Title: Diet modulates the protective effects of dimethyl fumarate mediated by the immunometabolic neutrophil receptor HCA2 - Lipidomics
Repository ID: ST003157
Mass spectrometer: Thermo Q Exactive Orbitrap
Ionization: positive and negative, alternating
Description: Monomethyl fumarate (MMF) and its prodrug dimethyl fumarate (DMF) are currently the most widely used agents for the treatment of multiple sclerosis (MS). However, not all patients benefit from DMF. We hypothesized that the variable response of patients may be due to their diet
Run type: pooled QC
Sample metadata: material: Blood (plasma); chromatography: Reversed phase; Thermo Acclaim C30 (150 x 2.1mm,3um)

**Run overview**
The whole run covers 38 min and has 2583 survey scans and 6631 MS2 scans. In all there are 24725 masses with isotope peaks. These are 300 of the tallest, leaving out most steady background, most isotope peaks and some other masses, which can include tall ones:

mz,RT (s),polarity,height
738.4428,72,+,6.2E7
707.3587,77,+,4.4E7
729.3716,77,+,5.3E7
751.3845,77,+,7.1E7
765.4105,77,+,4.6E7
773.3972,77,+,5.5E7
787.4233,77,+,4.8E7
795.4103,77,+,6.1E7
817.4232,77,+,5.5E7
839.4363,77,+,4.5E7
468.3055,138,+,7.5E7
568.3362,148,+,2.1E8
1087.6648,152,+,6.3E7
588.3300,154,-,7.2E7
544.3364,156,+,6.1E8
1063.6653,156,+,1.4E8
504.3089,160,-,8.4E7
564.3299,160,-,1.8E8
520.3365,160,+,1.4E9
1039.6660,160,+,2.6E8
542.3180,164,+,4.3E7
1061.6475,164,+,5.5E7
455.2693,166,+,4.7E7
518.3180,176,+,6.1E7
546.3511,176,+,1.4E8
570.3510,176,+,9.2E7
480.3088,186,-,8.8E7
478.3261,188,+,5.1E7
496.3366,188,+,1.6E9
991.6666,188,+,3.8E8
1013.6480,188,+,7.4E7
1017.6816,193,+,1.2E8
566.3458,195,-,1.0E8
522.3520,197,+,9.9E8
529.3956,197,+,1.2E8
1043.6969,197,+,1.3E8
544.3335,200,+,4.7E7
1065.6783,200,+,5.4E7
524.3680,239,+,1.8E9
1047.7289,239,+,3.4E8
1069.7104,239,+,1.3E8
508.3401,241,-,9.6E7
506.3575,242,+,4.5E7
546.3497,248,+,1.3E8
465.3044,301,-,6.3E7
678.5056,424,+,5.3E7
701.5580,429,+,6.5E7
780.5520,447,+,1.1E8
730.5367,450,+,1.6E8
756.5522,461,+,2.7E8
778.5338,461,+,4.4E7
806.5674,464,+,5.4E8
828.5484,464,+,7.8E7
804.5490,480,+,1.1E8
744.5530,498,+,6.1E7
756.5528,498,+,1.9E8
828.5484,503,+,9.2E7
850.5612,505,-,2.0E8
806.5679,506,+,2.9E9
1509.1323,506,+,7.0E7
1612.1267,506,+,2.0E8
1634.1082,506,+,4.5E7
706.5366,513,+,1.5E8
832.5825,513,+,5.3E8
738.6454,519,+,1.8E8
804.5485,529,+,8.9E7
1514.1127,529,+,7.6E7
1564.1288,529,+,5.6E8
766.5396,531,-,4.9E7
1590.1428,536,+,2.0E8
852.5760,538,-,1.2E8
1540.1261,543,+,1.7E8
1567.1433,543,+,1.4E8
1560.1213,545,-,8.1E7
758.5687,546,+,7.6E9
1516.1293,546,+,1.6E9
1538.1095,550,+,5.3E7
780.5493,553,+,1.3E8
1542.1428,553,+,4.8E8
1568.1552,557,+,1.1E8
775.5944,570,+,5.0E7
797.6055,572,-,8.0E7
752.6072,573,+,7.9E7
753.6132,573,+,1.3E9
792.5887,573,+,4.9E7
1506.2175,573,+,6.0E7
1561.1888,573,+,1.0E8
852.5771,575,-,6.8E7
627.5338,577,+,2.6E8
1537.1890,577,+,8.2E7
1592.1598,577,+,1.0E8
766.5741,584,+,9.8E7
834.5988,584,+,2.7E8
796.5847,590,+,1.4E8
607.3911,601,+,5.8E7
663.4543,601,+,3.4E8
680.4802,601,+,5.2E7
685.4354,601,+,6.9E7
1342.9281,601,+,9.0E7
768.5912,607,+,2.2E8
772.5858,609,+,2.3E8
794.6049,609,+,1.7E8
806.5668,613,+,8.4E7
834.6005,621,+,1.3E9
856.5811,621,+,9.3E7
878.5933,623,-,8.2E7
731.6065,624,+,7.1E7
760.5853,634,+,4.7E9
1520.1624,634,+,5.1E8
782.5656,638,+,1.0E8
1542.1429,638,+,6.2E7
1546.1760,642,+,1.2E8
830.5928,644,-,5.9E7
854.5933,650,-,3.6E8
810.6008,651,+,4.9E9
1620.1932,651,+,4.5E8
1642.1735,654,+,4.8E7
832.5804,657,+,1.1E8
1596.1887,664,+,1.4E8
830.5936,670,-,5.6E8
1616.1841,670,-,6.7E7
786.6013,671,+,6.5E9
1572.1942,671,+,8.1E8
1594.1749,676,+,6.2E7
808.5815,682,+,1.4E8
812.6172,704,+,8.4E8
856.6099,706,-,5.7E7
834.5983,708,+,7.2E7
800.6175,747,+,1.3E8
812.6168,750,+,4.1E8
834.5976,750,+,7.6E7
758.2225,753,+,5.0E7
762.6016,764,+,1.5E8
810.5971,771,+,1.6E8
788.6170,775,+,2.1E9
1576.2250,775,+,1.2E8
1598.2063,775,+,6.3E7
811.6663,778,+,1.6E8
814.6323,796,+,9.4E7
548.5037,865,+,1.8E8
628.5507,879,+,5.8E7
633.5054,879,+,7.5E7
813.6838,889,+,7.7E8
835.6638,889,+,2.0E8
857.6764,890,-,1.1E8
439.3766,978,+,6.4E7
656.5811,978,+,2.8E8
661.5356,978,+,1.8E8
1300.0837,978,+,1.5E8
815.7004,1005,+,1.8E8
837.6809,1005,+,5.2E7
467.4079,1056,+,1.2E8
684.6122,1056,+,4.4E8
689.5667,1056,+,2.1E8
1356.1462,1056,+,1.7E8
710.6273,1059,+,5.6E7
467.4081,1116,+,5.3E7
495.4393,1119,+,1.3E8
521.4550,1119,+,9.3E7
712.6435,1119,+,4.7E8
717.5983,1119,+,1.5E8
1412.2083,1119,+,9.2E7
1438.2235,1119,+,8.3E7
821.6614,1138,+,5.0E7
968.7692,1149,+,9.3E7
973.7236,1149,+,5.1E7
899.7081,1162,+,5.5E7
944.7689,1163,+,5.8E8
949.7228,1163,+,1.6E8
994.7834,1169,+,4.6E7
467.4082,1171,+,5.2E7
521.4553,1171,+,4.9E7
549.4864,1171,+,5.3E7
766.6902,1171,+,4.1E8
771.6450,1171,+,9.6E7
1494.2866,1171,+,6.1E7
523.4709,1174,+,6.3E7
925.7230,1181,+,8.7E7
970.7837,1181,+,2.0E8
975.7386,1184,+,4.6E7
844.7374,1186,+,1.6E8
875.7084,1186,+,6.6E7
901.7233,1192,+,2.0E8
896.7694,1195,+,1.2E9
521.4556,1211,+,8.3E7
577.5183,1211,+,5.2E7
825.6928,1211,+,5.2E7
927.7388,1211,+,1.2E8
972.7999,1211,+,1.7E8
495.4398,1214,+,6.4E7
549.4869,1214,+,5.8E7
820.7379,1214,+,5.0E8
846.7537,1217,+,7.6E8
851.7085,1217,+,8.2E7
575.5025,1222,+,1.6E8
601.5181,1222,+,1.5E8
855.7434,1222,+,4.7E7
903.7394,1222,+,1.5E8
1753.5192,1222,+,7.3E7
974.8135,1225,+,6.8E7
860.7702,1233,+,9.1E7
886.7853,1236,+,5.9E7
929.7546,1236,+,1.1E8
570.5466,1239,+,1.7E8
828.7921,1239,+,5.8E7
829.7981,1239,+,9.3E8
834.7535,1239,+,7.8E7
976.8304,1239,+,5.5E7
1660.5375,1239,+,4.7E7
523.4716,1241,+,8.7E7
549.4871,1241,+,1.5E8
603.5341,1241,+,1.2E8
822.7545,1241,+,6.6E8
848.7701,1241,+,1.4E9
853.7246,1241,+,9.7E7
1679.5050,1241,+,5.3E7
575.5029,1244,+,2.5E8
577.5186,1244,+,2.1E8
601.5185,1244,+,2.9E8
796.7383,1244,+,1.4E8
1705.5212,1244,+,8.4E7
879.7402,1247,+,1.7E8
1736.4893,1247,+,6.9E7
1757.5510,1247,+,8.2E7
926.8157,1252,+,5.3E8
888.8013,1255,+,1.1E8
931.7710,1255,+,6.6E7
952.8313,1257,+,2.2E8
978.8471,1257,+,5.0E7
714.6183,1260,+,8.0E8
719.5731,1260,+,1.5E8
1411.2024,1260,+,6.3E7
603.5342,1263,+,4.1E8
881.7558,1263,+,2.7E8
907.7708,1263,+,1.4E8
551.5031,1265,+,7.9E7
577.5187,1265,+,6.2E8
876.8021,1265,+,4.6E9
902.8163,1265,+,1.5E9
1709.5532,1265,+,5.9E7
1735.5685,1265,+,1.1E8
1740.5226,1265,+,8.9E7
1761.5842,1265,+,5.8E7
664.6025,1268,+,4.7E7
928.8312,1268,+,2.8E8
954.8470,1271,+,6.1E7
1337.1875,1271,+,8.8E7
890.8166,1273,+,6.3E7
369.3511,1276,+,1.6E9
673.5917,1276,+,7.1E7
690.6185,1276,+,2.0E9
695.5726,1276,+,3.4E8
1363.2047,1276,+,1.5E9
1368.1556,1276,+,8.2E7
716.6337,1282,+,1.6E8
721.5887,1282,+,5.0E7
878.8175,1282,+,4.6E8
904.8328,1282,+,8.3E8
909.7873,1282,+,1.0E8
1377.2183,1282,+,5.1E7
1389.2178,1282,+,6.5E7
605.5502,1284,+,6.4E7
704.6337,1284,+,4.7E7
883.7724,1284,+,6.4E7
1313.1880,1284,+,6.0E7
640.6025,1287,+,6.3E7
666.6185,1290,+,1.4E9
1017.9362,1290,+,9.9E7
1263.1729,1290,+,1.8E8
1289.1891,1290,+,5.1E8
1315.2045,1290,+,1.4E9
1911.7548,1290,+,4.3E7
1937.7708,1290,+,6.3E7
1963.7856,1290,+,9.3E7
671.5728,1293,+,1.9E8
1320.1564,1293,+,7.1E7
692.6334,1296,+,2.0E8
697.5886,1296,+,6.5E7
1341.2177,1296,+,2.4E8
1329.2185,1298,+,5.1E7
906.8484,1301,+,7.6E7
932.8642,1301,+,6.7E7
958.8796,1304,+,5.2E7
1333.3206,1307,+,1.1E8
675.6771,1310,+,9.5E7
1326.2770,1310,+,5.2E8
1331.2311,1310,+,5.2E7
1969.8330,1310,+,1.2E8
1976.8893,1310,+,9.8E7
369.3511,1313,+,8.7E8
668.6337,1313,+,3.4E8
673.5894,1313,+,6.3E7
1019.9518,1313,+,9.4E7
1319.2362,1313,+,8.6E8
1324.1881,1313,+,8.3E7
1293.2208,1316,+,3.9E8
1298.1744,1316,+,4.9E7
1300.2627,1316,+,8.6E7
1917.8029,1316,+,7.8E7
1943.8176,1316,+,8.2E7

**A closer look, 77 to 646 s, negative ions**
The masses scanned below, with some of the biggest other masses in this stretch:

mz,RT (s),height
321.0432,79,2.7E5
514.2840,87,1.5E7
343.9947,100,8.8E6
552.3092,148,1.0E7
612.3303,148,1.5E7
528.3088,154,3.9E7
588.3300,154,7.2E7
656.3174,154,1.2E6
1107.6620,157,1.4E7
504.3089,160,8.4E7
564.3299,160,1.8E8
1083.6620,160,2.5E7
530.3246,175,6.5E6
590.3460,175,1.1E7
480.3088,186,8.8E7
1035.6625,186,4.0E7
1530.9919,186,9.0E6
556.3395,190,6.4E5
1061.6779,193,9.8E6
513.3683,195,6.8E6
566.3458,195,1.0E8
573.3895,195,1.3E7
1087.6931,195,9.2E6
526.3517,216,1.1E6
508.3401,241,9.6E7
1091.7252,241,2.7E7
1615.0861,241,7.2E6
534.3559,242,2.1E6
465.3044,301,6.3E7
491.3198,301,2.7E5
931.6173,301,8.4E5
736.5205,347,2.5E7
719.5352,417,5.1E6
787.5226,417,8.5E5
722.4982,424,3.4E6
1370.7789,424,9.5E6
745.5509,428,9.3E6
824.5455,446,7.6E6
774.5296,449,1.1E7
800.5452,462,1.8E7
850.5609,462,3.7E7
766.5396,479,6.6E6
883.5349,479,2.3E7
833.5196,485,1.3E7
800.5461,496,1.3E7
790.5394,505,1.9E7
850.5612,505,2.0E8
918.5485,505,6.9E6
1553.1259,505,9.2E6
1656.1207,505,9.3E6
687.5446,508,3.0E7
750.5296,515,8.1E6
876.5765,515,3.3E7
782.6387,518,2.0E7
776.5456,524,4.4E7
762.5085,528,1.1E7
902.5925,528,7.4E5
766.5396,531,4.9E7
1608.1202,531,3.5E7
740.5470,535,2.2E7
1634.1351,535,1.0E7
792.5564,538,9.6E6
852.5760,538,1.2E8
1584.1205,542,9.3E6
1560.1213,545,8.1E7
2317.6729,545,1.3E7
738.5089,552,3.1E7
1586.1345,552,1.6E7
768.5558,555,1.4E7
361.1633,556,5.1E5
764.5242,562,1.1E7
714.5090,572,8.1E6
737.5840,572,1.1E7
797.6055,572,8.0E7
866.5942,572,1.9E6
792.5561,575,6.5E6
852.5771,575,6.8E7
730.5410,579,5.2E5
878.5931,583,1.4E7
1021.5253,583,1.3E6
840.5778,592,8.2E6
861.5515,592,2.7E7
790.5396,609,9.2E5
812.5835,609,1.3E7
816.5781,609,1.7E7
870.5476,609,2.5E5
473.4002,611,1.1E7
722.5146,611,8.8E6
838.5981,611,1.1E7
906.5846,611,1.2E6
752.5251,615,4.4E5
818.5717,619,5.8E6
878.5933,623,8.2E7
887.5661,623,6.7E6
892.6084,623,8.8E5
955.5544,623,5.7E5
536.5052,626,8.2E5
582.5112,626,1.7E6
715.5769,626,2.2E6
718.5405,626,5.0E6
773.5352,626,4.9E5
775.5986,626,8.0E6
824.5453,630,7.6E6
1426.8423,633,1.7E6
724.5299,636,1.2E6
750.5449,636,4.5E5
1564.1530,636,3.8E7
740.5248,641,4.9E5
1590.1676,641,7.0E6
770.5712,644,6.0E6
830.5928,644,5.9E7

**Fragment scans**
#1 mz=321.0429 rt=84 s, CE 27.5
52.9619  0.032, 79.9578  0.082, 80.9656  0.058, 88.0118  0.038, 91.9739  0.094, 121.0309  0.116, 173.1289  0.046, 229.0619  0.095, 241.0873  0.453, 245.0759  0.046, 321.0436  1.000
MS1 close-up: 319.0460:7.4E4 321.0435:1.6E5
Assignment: C15H13O6S-; most likely C15H14O6S as [M-H]-. No structure assigned. (p = 0.94). Class: Isoflavonoids.
Peaks:
- m/z 321.0436 C15H13O6S- precursor
- m/z 241.0873 C15H13O3-
- m/z 121.0309 C7H5O2-
- m/z 80.9656 HO3S-
Chance of each structure for C15H14O6S [M-H]-:
- O=S(=O)(O)Oc1ccc(C2COc3cc(O)ccc3C2)cc1 (50%)
- O=S(=O)(O)Oc1ccc2c(c1)OCC(c1ccc(O)cc1)C2 (in silico) (3%)
- none of these (47%)

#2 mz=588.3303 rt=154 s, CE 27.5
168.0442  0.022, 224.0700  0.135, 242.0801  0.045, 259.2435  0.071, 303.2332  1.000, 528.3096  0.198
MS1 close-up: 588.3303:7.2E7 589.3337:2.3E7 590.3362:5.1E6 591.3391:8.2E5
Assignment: lysophosphatidylcholine; LPC 20:4; C28H50NO7P; [M+HCOO]-. The chain is known only by its carbons and double bonds.
Peaks:
- m/z 528.3096 C27H47NO7P-
- m/z 303.2332 C20H31O2-
- m/z 259.2435 C19H31-
- m/z 242.0801 C7H17NO6P-
- m/z 224.0700 C7H15NO5P-

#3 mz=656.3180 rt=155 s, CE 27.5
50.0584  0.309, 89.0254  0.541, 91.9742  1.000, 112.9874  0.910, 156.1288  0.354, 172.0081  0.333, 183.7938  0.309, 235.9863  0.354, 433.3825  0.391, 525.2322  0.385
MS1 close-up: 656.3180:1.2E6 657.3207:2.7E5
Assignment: Appears at about the same time as scan 2, and the two masses fit one molecule, C28H50NO7P, as [M+HCOO]- there and [M+HCOO+HCOONa]- here. The ion is then C30H52NNaO11P-.
Peaks:
- m/z 235.9863 C8H6NaO5P-•
- m/z 112.9874 C4HO4-
- m/z 89.0254 C3H5O3-

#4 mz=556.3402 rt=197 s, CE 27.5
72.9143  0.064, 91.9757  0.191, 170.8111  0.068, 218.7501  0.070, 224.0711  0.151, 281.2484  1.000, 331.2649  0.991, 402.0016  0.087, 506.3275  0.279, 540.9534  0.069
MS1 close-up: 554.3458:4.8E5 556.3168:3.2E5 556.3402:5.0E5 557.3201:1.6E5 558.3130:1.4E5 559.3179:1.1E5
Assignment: C29H51NO7P-; most likely C29H52NO7P as [M-H]-. No structure assigned. (p = 0.91). Class: Glycerophospholipids.
Peaks:
- m/z 506.3275 C25H49NO7P-
- m/z 331.2649 C22H35O2-
- m/z 281.2484 C18H33O2-
Chance of each structure for C29H52NO7P [M-H]-:
- CCCCCC=CCC=CCC=CCC=CCCCCCC(=O)OCC(O)COP(=O)(O)OCCN(C)C (in silico) (14%)
- none of these (86%)

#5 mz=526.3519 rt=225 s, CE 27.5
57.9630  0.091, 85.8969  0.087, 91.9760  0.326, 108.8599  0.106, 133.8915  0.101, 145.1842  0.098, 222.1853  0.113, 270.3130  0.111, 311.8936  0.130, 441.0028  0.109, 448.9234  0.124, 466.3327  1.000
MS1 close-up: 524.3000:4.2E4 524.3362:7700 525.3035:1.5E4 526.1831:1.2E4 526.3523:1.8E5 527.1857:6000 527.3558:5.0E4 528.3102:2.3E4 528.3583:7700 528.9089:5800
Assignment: C25H53NO8P-; most likely C23H50NO6P as [M+CH3COO]-. No structure assigned. This ion alone may not settle the call. (p = 0.79).
Peaks:
- m/z 466.3327 C23H49NO6P-
- m/z 222.1853 C14H24NO-

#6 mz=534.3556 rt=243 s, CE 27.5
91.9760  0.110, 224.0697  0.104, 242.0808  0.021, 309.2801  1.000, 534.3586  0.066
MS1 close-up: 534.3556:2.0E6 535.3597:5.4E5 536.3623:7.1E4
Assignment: Composition C27H53NO7P-; not identified further. (p = 0.94).
Peaks:
- m/z 534.3586 C27H53NO7P- precursor
- m/z 309.2801 C20H37O2-
- m/z 224.0697 C7H15NO5P-

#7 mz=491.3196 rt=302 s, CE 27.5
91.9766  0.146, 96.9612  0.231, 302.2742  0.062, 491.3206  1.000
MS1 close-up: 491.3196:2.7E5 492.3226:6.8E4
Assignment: C29H47O4S-; most likely C29H48O4S as [M-H]-. No structure assigned. (p = 0.96).
Peaks:
- m/z 491.3206 C29H47O4S- precursor
- m/z 96.9612 HO4S-
Chance of each structure for C29H48O4S [M-H]-:
- Hymenosulfate, CC(=CC(C)C1CCC2C3CC=C4CC(OS(=O)(=O)O)CCC4(C)C3CCC12C)C(C)C(C)C (10%)
- CCC(C=CC(C)C1CCC2C3CC=C4CC(OS(=O)(=O)O)CCC4(C)C3CCC12C)C(C)C (5%)
- none of these (85%)

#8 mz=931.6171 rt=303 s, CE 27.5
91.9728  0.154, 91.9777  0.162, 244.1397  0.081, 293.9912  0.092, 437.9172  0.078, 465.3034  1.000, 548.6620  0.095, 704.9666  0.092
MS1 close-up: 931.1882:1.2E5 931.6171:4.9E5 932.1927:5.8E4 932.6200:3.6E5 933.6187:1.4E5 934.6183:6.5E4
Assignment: Composition C54H91O8S2-; not identified further. (p = 0.97) Class: Steroids and steroid derivatives. This ion alone may not settle the call.

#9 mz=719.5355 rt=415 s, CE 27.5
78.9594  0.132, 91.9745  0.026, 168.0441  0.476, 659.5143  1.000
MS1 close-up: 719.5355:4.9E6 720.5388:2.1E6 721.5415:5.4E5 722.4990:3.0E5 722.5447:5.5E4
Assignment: sphingomyelin; SM 32:1;O2; C37H75N2O6P; [M+HCOO]-. Only the total of carbons and double bonds is known.
Peaks:
- m/z 659.5143 C36H72N2O6P-
- m/z 168.0441 C4H11NO4P-
- m/z 78.9594 O3P-

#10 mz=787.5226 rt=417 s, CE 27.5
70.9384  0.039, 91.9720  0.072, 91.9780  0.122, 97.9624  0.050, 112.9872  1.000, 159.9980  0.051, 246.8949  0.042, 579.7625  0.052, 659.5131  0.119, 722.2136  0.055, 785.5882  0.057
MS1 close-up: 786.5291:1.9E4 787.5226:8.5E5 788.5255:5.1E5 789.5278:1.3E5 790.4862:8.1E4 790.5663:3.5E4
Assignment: Comes out with scan 9, and together they fit one molecule, C37H75N2O6P, as [M+HCOO]- there and [M+HCOO+HCOONa]- here. That would make the ion C39H77N2NaO10P-.

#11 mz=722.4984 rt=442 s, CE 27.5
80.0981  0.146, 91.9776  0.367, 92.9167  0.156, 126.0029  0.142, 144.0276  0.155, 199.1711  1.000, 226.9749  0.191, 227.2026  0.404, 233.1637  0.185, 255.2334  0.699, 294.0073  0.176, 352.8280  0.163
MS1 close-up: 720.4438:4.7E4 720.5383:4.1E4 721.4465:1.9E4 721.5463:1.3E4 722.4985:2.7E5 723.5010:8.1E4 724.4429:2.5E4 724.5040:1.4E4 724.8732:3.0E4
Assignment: C37H73NO10P-; most likely C36H72NO8P as [M+HCOO]-. No structure assigned. (p = 0.91). Class: Glycerophospholipids.
Peaks:
- m/z 255.2334 C16H31O2-
- m/z 227.2026 C14H27O2-
- m/z 199.1711 C12H23O2-

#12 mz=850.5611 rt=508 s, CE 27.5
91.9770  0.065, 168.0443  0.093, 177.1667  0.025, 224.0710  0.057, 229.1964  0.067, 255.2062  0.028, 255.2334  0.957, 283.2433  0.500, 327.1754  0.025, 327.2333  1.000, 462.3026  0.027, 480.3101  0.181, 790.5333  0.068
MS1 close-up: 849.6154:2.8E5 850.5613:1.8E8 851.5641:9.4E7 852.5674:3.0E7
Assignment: [M+HCOO]- of PC 38:6, C46H80NO8P. (p = 0.91).
Peaks:
- m/z 283.2433 C21H31-
- m/z 255.2334 C16H31O2-
- m/z 229.1964 C17H25-
- m/z 168.0443 C4H11NO4P-

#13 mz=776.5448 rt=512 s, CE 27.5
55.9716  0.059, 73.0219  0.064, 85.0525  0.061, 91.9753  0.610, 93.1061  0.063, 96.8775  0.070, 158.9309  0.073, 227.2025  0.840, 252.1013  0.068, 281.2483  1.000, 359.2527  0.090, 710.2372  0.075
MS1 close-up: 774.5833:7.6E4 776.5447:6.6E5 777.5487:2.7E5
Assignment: Likely the lipid PC 32:1 (C40H78NO8P, [M+HCOO]-). (p = 0.80).
Peaks:
- m/z 281.2483 C18H33O2-
- m/z 252.1013 C9H19NO5P-
- m/z 227.2025 C14H27O2-

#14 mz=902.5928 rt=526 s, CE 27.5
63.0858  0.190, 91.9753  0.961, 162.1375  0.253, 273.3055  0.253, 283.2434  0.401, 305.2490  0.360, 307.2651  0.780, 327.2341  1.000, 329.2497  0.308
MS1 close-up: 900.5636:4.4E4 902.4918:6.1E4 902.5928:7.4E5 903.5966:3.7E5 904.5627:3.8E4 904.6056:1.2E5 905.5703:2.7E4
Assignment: [M+HCOO]- of PC 42:8, C50H84NO8P. (p = 0.95).
Peaks:
- m/z 329.2497 C22H33O2-
- m/z 307.2651 C20H35O2-
- m/z 305.2490 C20H33O2-
- m/z 283.2434 C21H31-

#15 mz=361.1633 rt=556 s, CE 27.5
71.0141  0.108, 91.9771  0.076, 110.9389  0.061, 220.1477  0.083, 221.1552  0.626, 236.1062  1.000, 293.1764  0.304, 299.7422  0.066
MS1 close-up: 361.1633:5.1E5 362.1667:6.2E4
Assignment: Composition C18H26NaO6-; not identified further. This ion alone may not settle the call. (p = 0.96).
Peaks:
- m/z 236.1062 C13H16O4-•
- m/z 221.1552 C14H21O2-
- m/z 71.0141 C3H3O2-

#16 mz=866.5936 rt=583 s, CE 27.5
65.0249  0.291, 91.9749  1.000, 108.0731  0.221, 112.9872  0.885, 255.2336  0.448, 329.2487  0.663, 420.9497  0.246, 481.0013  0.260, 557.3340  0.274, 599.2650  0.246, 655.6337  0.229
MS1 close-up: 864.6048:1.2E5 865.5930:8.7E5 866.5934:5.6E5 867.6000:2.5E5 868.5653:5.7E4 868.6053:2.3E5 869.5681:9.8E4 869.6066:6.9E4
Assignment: Best ion formula, uncertain: C48H85NO10P-.
Peaks:
- m/z 329.2487 C22H33O2-
- m/z 255.2336 C16H31O2-
- m/z 112.9872 C4HO4-
- m/z 65.0249 CH5O3-

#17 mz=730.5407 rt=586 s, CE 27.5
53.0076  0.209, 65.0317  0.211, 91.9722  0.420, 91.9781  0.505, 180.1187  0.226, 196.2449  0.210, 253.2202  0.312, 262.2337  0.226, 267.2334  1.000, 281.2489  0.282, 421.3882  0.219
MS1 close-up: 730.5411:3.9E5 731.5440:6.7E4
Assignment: C40H77NO8P-; most likely C40H78NO8P as [M-H]-. No structure assigned. Much of the strong signal is not assigned to this ion.

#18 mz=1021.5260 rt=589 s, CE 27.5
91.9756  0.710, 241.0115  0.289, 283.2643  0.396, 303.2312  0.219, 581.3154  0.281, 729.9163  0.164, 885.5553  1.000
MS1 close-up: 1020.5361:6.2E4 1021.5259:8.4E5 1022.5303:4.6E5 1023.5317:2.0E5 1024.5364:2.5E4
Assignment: Best ion formula, uncertain: C51H83NaO17P-. This ion alone may not settle the call. (p = 0.69).
Peaks:
- m/z 303.2312 C18H32NaO2-
- m/z 283.2643 C18H35O2-

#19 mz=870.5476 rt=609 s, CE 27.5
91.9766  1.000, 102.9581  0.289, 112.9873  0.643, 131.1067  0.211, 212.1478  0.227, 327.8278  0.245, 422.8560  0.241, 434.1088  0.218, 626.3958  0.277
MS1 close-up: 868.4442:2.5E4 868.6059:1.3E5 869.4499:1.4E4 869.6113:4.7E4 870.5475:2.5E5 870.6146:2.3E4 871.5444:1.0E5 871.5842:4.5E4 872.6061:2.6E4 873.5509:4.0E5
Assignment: Composition C44H80F3NO10P-; not identified further. (p = 0.96). Class: Glycerophospholipids. This ion alone may not settle the call.
Peaks:
- m/z 112.9873 C4HO4-

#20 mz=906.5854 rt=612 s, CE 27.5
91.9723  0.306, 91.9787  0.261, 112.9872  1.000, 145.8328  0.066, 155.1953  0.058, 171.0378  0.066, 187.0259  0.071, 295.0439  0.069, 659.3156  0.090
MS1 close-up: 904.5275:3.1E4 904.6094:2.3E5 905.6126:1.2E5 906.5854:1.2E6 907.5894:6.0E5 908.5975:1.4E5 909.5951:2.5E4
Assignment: Composition C48H86NNaO11P-; not identified further. This ion alone may not settle the call. (p = 0.98).
Peaks:
- m/z 187.0259 C7H7O6-

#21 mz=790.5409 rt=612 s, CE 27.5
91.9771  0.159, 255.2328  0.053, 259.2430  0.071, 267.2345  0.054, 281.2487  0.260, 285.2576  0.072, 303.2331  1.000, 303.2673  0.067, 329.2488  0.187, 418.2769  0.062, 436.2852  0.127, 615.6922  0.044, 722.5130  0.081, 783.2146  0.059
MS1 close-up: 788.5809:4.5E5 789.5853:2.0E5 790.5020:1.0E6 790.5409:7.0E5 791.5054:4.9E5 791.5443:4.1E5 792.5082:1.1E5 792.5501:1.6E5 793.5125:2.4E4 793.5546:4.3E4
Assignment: C45H77NO8P-; most likely C45H78NO8P as [M-H]-. No structure assigned. (p = 0.96). Class: Glycerophospholipids.
Peaks:
- m/z 722.5130 C41H73NO7P-
- m/z 329.2488 C22H33O2-
- m/z 303.2331 C20H31O2-
- m/z 285.2576 C21H33-
- m/z 281.2487 C18H33O2-
- m/z 267.2345 C17H31O2-
- m/z 259.2430 C19H31-
- m/z 255.2328 C16H31O2-

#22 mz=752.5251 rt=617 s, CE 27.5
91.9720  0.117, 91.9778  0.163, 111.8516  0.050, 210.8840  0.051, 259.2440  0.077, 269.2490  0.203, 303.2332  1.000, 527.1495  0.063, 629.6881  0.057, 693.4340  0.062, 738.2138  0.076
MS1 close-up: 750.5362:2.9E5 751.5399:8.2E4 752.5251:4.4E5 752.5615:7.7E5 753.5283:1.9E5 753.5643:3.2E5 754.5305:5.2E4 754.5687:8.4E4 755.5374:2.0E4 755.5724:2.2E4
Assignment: C42H75NO8P-; most likely C42H76NO8P as [M-H]-. No structure assigned. (p = 0.93) Class: Glycerophospholipids. A better scan would help confirm this. The spectrum may be mixed.
Peaks:
- m/z 303.2332 C20H31O2-
- m/z 269.2490 C17H33O2-
- m/z 259.2440 C19H31-

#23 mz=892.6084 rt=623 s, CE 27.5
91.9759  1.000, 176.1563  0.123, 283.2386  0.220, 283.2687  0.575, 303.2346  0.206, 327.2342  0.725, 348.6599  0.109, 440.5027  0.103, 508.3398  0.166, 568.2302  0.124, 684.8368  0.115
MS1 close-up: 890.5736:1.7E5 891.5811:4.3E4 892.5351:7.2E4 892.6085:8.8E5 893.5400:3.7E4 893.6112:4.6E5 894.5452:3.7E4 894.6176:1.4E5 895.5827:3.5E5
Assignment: [M+CH3COO]- of PC 40:6, C48H84NO8P. (p = 0.90).
Peaks:
- m/z 568.2302 C27H39NO10P-
- m/z 508.3398 C25H51NO7P-
- m/z 303.2346 C20H31O2-
- m/z 176.1563 C13H20-•

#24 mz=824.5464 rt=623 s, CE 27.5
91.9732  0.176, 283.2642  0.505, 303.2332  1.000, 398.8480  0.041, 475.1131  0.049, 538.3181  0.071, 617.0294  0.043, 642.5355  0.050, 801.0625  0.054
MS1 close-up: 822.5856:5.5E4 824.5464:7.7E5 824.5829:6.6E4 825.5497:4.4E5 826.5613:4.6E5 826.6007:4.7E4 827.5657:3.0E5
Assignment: C45H79NO10P-; most likely C45H80NO10P as [M-H]-. No structure assigned. (p = 0.82). Class: Glycerophospholipids.
Peaks:
- m/z 642.5355 C37H72NO7-
- m/z 538.3181 C25H49NO9P-
- m/z 303.2332 C20H31O2-
- m/z 283.2642 C18H35O2-
Chance of each structure for C45H80NO10P [M-H]-:
- CCCCCC=CCC=CCC=CCC=CCCCC(=O)OC(COC(=O)CCCCCCCCCCCCCCCCC)COP(=O)(O)OCCNCC(=O)O (9%)
- CCCCCC=CCC=CCC=CCC=CCCCC(=O)OC(COC(=O)CCCCCCCCCCCCCCCCC)COP(=O)(O)OCCNC(=O)OC (in silico) (3%)
- none of these (88%)

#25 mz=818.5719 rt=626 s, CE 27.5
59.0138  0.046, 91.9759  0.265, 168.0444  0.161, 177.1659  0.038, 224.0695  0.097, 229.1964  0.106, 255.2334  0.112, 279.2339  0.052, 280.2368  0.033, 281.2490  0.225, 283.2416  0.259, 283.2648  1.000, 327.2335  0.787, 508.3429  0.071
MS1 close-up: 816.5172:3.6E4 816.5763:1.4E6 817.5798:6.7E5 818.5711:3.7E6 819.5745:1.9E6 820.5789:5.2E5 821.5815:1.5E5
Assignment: C47H81NO8P-; most likely C47H82NO8P as [M-H]-. No structure assigned. (p = 0.95). Class: Glycerophospholipids.
Peaks:
- m/z 283.2648 C18H35O2-
- m/z 281.2490 C18H33O2-
- m/z 279.2339 C18H31O2-
- m/z 255.2334 C16H31O2-
- m/z 229.1964 C17H25-
- m/z 224.0695 C7H15NO5P-
- m/z 168.0444 C4H11NO4P-
- m/z 59.0138 C2H3O2-

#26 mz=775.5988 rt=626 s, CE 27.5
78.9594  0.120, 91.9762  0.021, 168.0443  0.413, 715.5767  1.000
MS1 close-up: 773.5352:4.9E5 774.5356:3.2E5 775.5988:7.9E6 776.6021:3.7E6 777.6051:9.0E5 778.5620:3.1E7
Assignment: [M+HCOO]- of SM 36:1;O2, C41H83N2O6P. (p = 0.96).
Peaks:
- m/z 715.5767 C40H80N2O6P-
- m/z 168.0443 C4H11NO4P-
- m/z 78.9594 O3P-

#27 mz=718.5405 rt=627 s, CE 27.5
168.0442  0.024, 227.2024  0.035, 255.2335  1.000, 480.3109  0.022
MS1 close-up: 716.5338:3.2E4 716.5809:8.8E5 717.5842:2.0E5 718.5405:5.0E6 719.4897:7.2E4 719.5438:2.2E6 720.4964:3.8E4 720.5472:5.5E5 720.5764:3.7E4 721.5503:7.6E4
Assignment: Likely the lipid PE 34:0 (C39H78NO8P, [M-H]-). (p = 0.89).
Peaks:
- m/z 255.2335 C16H31O2-

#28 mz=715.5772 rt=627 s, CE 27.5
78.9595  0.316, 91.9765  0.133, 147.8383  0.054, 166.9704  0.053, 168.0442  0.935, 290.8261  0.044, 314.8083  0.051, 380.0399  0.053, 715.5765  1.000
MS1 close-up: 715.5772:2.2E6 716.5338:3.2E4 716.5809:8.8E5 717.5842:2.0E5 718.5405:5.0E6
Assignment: Comes out with scan 26, whose fragments include this mass, so it may be a piece formed before the scan. From this scan alone: Likely the lipid SM 35:1;O2 (C40H81N2O6P, [M-H]-). (p = 0.88).
Peaks:
- m/z 715.5765 C40H80N2O6P- precursor
- m/z 168.0442 C4H11NO4P-
- m/z 78.9595 O3P-

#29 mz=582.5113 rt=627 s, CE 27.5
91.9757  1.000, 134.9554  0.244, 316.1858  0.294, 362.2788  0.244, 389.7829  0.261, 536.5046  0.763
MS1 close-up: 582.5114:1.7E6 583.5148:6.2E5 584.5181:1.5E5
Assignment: Best ion formula, uncertain: C35H68NO5-. (p = 0.86). Class: Sphingolipids.
Peaks:
- m/z 536.5046 C34H66NO3-

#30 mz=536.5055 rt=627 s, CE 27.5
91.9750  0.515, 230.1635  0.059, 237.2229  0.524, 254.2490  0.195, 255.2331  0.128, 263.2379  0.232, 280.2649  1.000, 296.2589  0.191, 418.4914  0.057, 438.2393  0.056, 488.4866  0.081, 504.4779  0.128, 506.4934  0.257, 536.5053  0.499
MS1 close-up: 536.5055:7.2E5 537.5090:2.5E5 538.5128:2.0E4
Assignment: Elutes with scan 29, whose fragments include this mass, so it may be a piece formed before the scan. Without that clue: C34H67NO3, seen as [M-H]-: Cer 34:1;O2.
Peaks:
- m/z 536.5053 C34H66NO3- precursor
- m/z 506.4934 C33H64NO2-
- m/z 504.4779 C33H62NO2-
- m/z 488.4866 C33H62NO-
- m/z 296.2589 C18H34NO2-
- m/z 280.2649 C18H34NO-
- m/z 263.2379 C18H31O-
- m/z 255.2331 C16H31O2-
- m/z 254.2490 C16H32NO-
- m/z 237.2229 C16H29O-

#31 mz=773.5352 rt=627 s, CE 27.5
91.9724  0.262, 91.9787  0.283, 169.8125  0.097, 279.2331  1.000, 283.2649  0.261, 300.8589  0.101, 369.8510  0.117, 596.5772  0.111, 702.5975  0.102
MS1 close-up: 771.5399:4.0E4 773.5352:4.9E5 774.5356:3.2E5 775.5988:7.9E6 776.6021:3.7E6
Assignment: Best ion formula, uncertain: C42H78O10P-. A better scan would help confirm this. (p = 0.73).
Peaks:
- m/z 283.2649 C18H35O2-
- m/z 279.2331 C18H31O2-

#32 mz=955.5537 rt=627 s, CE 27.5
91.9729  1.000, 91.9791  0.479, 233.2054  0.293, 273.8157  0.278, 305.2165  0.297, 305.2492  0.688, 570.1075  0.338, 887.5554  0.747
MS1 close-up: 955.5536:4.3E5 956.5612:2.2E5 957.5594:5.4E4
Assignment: Best ion formula, uncertain: C50H84O15P-. Much of the strong signal is not assigned to this ion.

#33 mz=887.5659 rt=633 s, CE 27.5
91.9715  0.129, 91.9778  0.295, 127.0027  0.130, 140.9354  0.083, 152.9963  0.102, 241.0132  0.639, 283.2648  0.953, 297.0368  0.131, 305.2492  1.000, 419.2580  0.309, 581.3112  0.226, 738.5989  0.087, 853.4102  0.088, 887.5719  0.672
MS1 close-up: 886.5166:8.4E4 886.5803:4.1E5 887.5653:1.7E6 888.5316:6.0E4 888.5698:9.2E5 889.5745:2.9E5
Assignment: phosphatidylinositol; PI 18:0_20:3; C47H85O13P; [M-H]-. Double-bond positions are not determined.
Peaks:
- m/z 887.5719 C47H84O13P- precursor
- m/z 581.3112 C27H50O11P-
- m/z 305.2492 C20H33O2-
- m/z 283.2648 C18H35O2-
- m/z 152.9963 C3H6O5P-

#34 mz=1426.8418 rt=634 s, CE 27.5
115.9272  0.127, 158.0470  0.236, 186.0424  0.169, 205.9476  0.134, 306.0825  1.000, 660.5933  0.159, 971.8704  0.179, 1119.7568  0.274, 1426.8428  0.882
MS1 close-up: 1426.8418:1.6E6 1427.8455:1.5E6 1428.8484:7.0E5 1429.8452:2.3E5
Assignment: C69H124N3O27-; most likely C69H125N3O27 as [M-H]-. No structure assigned. (p = 0.84). Class: Sphingolipids.
Peaks:
- m/z 1426.8428 C69H124N3O27- precursor
- m/z 306.0825 C11H16NO9-
- m/z 186.0424 C7H8NO5-
- m/z 158.0470 C6H8NO4-
Chance of each structure for C69H125N3O27 [M-H]-:
- CCCCCCCCCCCCCC=CC(O)C(COC1OC(CO)C(OC2OC(CO)C(OC3OC(CO)C(O)C(O)C3NC(C)=O)C(OC3(C(=O)O)CC(O)C(NC(=O)CO)C(C(O)C(O)CO)O3)C2O)C(O)C1O)NC(=O)CCCCCCCCCCCCCCCCCCC (26%)
- none of these (74%)

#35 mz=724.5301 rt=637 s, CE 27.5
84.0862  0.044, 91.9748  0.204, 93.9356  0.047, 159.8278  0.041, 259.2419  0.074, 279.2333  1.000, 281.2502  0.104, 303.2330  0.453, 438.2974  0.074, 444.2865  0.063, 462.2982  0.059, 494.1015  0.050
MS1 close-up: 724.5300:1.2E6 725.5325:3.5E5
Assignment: C41H75NO7P-; most likely C41H76NO7P as [M-H]-. No structure assigned. (p = 0.91).
Peaks:
- m/z 462.2982 C23H45NO6P-
- m/z 444.2865 C23H43NO5P-
- m/z 438.2974 C21H45NO6P-
- m/z 303.2330 C20H31O2-
- m/z 281.2502 C18H33O2-
- m/z 279.2333 C18H31O2-

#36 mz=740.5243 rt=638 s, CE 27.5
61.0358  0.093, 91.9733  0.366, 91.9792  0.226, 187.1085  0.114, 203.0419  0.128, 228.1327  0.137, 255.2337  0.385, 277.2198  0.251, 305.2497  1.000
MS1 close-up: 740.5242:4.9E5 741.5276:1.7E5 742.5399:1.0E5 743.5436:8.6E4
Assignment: C41H75NO8P-; most likely C41H76NO8P as [M-H]-. No structure assigned. (p = 0.96). Class: Glycerophospholipids.
Peaks:
- m/z 305.2497 C20H33O2-
- m/z 277.2198 C18H29O2-
- m/z 255.2337 C16H31O2-

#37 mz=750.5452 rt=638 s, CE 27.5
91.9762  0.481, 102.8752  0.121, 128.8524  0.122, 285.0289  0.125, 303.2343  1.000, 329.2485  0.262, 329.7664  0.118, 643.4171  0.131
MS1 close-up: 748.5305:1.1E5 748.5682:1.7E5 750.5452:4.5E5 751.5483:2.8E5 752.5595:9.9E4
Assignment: C43H77NO7P-; most likely C43H78NO7P as [M-H]-. No structure assigned. (p = 0.83). Class: Glycerophospholipids.
Peaks:
- m/z 329.2485 C22H33O2-
- m/z 303.2343 C20H31O2-

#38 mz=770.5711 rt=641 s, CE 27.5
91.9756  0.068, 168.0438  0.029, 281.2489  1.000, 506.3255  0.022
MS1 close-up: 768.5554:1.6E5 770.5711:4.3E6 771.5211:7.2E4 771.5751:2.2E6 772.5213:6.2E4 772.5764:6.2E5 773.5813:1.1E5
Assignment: C43H81NO8P-; most likely C43H82NO8P as [M-H]-. No structure assigned. (p = 0.97). Class: Glycerophospholipids.
Peaks:
- m/z 281.2489 C18H33O2-
Chance of each structure for C43H82NO8P [M-H]-:
- PE-NMe2(18:1(11Z)/18:1(9Z)), CCCCCCC=CCCCCCCCCCC(=O)OCC(COP(=O)(O)OCCN(C)C)OC(=O)CCCCCCCC=CCCCCCCCC (11%)
- none of these (89%)

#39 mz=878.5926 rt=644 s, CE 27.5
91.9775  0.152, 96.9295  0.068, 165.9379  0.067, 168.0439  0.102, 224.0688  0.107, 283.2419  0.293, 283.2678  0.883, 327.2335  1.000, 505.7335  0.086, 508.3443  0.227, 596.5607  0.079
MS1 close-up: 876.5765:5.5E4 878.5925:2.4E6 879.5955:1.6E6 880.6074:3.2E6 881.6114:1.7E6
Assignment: This mass peaks at the same time as that of scan 23, and the two masses fit one molecule, C48H84NO8P, as [M+CH3COO]- there and [M+HCOO]- here. Tentatively the lipid PC 40:6 (C48H84NO8P, [M+HCOO]-). (p = 0.56).
Peaks:
- m/z 596.5607 C37H74NO4-
- m/z 283.2419 C21H31-
- m/z 224.0688 C7H15NO5P-
- m/z 168.0439 C4H11NO4P-

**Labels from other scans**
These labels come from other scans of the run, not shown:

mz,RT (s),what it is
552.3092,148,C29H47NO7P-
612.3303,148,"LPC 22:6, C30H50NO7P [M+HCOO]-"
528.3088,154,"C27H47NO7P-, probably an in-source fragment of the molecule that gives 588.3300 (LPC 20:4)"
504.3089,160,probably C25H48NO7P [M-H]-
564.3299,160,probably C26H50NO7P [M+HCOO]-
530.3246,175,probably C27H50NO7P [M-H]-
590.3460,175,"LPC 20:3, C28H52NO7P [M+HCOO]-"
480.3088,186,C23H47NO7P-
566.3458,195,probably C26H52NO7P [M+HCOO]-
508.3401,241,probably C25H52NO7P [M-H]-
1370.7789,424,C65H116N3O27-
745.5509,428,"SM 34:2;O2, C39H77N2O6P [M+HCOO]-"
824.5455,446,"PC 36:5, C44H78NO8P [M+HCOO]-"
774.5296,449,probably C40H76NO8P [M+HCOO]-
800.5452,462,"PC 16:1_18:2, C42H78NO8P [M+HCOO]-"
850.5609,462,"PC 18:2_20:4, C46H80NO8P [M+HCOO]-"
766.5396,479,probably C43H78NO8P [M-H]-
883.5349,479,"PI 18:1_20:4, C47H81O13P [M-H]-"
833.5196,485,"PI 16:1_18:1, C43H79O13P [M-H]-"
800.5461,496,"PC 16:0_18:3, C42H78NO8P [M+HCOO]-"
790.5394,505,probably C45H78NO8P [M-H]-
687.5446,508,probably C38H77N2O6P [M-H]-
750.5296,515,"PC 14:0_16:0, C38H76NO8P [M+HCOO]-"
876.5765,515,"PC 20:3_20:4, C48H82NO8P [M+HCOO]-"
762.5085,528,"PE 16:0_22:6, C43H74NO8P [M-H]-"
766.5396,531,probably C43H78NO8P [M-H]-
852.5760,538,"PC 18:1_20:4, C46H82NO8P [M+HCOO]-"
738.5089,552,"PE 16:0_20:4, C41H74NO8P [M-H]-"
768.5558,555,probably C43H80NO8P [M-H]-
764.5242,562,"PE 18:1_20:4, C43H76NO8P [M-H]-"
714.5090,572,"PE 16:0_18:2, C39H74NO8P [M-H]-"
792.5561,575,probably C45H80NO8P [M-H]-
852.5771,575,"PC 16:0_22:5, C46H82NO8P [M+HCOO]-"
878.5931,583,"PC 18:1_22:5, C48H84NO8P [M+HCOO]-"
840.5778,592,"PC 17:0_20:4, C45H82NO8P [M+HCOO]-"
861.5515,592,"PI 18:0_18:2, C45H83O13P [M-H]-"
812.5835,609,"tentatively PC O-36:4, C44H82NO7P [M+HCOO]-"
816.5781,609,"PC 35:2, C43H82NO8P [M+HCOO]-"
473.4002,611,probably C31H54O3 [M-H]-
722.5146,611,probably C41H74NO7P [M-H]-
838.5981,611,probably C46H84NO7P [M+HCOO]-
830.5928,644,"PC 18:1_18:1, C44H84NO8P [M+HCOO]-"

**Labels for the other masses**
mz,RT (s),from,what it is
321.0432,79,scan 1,probably C15H14O6S [M-H]-
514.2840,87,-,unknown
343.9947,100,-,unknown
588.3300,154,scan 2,"LPC 20:4, C28H50NO7P [M+HCOO]-"
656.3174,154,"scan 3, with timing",probably [M+HCOO+HCOONa]- of the molecule that gives 588.3300 (LPC 20:4)
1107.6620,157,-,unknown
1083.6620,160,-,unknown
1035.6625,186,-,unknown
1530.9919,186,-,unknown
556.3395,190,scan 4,probably C29H52NO7P [M-H]-
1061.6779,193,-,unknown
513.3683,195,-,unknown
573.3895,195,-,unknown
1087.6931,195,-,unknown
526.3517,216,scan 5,probably C23H50NO6P [M+CH3COO]-
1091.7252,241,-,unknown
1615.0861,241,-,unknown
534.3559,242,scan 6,C27H53NO7P-
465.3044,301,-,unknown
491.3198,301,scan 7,probably C29H48O4S [M-H]-
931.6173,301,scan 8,probably C54H91O8S2-
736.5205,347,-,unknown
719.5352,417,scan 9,"SM 32:1;O2, C37H75N2O6P [M+HCOO]-"
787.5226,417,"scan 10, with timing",probably [M+HCOO+HCOONa]- of the molecule that gives 719.5352 (SM 32:1;O2)
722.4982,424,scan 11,probably C36H72NO8P [M+HCOO]-
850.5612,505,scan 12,"PC 38:6, C46H80NO8P [M+HCOO]-"
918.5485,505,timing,probably [M+HCOO+HCOONa]- of the molecule that gives 850.5612 (PC 38:6)
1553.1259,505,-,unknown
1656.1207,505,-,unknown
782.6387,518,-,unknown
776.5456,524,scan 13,"likely PC 32:1, C40H78NO8P [M+HCOO]-"
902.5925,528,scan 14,"PC 42:8, C50H84NO8P [M+HCOO]-"
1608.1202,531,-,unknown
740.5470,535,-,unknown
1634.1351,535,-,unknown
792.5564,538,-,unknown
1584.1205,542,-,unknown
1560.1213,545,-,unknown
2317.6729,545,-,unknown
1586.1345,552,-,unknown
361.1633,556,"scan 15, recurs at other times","probably C18H26NaO6- (perhaps background, or a peak's tail)"
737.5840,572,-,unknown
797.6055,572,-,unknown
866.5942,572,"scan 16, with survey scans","probably an isotope peak of 865.5926, and not the ion that its scan alone suggests"
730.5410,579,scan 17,probably C40H78NO8P [M-H]- (the spectrum may be mixed)
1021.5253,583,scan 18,tentatively C51H83NaO17P-
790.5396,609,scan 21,probably C45H78NO8P [M-H]-
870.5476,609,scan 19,probably C44H80F3NO10P-
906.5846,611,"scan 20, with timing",probably [M+HCOO+HCOONa]- of the molecule that gives 838.5981 (C46H84NO7P)
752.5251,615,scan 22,probably C42H76NO8P [M-H]- (the spectrum may be mixed)
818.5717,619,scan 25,probably C47H82NO8P [M-H]-
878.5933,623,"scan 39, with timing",probably [M+HCOO]- of the molecule that gives 892.6084 (PC 40:6)
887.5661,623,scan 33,"PI 18:0_20:3, C47H85O13P [M-H]-"
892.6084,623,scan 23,"PC 40:6, C48H84NO8P [M+CH3COO]-"
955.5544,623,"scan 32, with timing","tentatively C50H84O15P- (the spectrum may be mixed), though it may just be [M-H+HCOONa]- of the molecule that gives 887.5661 (PI 18:0_20:3)"
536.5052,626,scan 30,"putatively Cer 34:1;O2, C34H67NO3 [M-H]-"
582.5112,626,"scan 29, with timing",probably [M+HCOO]- of the molecule that gives 536.5052 (putatively Cer 34:1;O2)
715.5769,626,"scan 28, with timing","likely SM 35:1;O2, C40H81N2O6P [M-H]-, though it may just be an in-source fragment of the molecule that gives 775.5986 (SM 36:1;O2)"
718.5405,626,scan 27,"likely PE 34:0, C39H78NO8P [M-H]-"
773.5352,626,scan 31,tentatively C42H78O10P-
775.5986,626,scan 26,"SM 36:1;O2, C41H83N2O6P [M+HCOO]-"
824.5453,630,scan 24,probably C45H80NO10P [M-H]-
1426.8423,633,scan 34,probably C69H125N3O27 [M-H]-
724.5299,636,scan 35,probably C41H76NO7P [M-H]-
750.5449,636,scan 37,probably C43H78NO7P [M-H]-
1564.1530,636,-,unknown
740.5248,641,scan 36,probably C41H76NO8P [M-H]-
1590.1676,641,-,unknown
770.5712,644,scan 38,probably C43H82NO8P [M-H]-

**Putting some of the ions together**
- At 154 s, 3 masses probably come from one molecule, LPC 20:4 (C28H50NO7P): 588.3300 [M+HCOO]-, 656.3174 [M+HCOO+HCOONa]- and 528.3088 fragment.
- At 417 s, 2 masses probably come from one molecule, SM 32:1;O2 (C37H75N2O6P): 719.5352 [M+HCOO]- and 787.5226 [M+HCOO+HCOONa]-.
- At 505 s, 2 masses probably come from one molecule, PC 38:6 (C46H80NO8P): 850.5612 [M+HCOO]- and 918.5485 [M+HCOO+HCOONa]-.
- At 611 s, 2 masses probably come from one molecule, C46H84NO7P: 838.5981 [M+HCOO]- and 906.5846 [M+HCOO+HCOONa]-.
- At 623 s, 2 masses probably come from one molecule, PC 40:6 (C48H84NO8P): 892.6084 [M+CH3COO]- and 878.5933 [M+HCOO]-.
- At 626 s, 2 masses probably come from one molecule, putatively Cer 34:1;O2 (C34H67NO3): 536.5052 [M-H]- and 582.5112 [M+HCOO]-.